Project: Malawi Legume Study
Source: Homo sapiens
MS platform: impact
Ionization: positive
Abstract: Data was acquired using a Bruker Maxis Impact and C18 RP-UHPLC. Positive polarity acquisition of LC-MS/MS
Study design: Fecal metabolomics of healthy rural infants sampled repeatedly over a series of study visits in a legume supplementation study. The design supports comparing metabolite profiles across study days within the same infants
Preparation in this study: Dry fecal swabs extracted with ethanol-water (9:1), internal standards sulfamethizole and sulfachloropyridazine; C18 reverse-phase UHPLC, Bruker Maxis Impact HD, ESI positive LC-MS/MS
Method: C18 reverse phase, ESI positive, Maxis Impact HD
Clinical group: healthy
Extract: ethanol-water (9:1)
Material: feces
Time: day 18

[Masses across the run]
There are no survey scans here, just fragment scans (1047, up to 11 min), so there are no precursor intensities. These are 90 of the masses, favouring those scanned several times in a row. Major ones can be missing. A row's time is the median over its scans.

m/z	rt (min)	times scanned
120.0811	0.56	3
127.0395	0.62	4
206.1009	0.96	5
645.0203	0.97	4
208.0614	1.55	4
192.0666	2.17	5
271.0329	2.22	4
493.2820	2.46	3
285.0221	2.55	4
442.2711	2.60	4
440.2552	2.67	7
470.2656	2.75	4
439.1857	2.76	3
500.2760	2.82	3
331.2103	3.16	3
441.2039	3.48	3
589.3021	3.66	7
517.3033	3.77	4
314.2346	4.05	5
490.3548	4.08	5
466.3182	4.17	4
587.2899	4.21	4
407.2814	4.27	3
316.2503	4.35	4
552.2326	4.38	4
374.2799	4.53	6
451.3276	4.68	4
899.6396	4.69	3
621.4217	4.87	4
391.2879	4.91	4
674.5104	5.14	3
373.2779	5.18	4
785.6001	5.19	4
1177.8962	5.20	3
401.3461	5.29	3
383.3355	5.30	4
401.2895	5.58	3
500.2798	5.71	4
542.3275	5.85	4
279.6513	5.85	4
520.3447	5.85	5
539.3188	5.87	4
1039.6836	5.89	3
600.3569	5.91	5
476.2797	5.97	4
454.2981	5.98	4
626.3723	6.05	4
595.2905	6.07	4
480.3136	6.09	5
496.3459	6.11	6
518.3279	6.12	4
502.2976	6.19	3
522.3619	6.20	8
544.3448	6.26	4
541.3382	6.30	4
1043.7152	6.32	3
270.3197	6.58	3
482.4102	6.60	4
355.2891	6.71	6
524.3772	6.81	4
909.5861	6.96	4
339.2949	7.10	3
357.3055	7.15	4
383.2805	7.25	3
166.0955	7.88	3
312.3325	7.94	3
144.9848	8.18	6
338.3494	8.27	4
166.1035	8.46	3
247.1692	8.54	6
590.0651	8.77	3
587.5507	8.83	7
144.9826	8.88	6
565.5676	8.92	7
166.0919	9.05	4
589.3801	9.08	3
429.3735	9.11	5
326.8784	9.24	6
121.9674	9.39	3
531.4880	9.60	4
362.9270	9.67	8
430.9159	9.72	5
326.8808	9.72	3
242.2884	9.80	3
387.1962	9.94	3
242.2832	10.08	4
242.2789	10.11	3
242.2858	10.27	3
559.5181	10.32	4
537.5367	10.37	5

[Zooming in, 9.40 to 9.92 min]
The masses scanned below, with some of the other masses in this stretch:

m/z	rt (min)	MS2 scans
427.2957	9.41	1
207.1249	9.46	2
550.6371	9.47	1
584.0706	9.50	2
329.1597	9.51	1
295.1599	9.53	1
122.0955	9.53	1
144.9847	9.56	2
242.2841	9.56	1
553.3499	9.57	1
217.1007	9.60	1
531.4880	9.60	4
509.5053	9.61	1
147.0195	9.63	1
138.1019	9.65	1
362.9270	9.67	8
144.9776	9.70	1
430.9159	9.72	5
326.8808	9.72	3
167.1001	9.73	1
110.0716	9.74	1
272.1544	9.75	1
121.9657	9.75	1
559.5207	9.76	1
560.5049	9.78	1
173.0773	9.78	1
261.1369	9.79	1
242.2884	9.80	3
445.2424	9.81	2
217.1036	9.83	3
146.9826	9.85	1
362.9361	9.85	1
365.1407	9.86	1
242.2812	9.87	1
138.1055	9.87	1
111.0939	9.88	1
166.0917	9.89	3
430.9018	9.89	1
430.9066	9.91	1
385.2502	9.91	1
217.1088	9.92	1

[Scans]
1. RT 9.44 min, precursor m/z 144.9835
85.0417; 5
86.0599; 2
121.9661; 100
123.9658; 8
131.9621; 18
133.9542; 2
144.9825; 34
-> Tentative composition C5H2N2NaS+. A better scan would help confirm this. Much of the strong signal is not assigned to this ion.

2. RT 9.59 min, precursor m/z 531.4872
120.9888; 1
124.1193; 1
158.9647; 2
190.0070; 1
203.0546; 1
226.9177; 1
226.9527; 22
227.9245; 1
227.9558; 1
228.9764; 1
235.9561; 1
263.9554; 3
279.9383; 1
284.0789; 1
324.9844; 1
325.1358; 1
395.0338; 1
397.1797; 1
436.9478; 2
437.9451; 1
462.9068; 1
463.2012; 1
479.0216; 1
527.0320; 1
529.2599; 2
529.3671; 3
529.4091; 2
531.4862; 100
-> Composition C32H64N2NaO2+; not identified further. This ion alone may not settle the call.

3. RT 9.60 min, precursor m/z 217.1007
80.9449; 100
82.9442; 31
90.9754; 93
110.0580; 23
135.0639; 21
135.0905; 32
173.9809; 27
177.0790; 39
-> Likely inorganic or metal-containing ion. A better scan would help confirm this.

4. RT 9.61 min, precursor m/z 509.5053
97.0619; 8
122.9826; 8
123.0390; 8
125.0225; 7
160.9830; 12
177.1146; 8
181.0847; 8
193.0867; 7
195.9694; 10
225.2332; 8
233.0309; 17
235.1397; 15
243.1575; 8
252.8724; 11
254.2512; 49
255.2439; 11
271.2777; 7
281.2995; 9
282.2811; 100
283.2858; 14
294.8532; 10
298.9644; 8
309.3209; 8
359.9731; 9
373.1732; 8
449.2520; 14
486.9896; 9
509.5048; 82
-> Composition C32H65N2O2+; not identified further. A better scan would help confirm this.

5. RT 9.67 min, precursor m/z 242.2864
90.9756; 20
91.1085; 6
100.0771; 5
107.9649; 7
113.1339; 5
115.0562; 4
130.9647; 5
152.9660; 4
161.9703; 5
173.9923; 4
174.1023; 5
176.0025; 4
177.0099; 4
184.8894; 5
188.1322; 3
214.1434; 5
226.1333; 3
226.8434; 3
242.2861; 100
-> Tentative composition C16H36N+. A better scan would help confirm this.

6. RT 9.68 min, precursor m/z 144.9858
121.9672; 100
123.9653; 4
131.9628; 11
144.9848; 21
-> Tentative composition C5H2N2NaS+. Much of the strong signal is not assigned to this ion.

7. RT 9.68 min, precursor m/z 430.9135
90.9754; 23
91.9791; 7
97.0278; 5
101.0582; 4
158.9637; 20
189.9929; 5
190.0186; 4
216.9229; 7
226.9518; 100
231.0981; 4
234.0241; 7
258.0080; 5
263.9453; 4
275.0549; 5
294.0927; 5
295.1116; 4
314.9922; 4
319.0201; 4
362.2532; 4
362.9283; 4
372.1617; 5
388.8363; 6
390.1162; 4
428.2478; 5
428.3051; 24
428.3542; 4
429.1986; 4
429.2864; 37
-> Likely salt cluster ion. A better scan would help confirm this.

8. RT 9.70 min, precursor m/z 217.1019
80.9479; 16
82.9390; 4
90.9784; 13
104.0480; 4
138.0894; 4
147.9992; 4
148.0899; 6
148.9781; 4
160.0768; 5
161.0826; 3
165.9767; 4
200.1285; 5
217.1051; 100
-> Likely inorganic or metal-containing ion. A better scan would help confirm this.

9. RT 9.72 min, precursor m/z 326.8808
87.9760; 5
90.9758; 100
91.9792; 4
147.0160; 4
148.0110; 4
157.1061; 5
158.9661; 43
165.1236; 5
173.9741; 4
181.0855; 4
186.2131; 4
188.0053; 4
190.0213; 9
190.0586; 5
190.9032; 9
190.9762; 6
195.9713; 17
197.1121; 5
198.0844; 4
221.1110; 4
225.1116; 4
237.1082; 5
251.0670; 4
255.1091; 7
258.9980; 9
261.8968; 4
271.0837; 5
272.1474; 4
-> Likely inorganic or metal-containing ion. A better scan would help confirm this.

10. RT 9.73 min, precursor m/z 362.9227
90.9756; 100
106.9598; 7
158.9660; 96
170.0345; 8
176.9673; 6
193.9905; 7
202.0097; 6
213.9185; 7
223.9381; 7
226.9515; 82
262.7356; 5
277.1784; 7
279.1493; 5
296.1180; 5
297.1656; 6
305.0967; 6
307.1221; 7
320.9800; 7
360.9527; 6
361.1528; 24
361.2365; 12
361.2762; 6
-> Likely salt cluster ion.

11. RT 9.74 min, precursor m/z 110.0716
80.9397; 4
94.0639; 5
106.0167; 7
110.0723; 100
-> Likely formula C5H7N3 ([M+H]+, ion C5H8N3+).

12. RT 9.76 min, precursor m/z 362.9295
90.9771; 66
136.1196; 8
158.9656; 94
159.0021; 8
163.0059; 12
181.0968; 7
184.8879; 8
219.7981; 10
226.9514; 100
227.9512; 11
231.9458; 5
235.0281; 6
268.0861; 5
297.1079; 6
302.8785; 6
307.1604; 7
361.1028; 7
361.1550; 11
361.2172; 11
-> Likely salt cluster ion.

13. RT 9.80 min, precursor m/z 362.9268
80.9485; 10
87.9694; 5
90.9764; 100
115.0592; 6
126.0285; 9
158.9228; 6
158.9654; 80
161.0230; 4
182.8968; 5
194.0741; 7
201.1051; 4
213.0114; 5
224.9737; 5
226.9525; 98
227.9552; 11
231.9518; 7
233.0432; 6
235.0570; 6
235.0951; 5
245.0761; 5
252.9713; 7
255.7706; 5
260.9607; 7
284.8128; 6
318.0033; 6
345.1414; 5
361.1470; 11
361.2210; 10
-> Likely salt cluster ion.

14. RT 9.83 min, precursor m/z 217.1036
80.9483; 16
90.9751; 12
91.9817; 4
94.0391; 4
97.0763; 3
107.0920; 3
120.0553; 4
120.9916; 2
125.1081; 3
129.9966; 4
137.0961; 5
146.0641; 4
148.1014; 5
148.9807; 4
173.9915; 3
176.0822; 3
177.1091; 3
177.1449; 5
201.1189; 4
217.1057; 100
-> Likely inorganic or metal-containing ion. A better scan would help confirm this.

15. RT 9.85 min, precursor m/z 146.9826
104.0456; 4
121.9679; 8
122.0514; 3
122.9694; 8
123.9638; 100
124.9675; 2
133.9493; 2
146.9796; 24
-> Likely inorganic or metal-containing ion.

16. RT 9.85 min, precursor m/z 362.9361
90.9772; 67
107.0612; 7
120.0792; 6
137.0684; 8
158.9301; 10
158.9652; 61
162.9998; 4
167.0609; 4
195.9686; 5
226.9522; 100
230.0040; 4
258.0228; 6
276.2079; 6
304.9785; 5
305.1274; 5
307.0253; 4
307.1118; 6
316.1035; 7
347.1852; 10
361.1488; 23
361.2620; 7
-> Likely inorganic or metal-containing ion.

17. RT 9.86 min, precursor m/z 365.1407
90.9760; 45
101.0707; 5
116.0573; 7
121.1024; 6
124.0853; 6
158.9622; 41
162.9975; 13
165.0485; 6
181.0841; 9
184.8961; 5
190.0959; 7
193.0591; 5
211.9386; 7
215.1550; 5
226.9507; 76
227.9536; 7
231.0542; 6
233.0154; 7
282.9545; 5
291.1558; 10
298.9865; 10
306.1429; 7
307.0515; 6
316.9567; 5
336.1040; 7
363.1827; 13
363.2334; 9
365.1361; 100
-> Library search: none. No formula scored well. Low-mass fragments fit 121.1024 C9H13+, 101.0707 C4H9N2O+.

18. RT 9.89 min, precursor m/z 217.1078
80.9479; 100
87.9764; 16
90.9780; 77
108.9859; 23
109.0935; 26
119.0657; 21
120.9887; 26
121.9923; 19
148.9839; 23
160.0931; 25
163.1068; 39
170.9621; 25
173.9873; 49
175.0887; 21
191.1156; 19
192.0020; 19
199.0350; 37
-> Likely inorganic or metal-containing ion. A better scan would help confirm this.

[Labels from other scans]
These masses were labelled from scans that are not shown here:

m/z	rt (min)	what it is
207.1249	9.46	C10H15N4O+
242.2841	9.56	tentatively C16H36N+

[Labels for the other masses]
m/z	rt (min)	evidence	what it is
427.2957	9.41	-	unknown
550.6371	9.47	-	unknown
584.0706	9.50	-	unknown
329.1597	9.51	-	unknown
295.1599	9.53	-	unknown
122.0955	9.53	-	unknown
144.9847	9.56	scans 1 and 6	tentatively C5H2N2NaS+ (the spectrum may be mixed)
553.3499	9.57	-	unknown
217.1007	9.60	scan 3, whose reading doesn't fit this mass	unknown
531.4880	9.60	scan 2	probably C32H64N2NaO2+
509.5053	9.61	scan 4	probably C32H65N2O2+
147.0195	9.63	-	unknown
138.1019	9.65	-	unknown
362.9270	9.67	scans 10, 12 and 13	probably a salt cluster ion
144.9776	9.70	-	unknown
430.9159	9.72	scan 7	probably a salt cluster ion
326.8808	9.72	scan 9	probably an inorganic or metal-containing ion
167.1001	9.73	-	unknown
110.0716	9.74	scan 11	probably C5H7N3 [M+H]+
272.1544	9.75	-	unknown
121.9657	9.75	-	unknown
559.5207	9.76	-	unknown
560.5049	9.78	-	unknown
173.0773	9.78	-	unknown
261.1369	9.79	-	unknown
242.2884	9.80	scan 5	tentatively C16H36N+
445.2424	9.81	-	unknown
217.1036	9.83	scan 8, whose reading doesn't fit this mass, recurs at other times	unknown (perhaps background, or a peak's tail)
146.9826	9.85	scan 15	probably an inorganic or metal-containing ion
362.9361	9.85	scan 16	probably an inorganic or metal-containing ion
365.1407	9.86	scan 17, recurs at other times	unknown (perhaps background, or a peak's tail)
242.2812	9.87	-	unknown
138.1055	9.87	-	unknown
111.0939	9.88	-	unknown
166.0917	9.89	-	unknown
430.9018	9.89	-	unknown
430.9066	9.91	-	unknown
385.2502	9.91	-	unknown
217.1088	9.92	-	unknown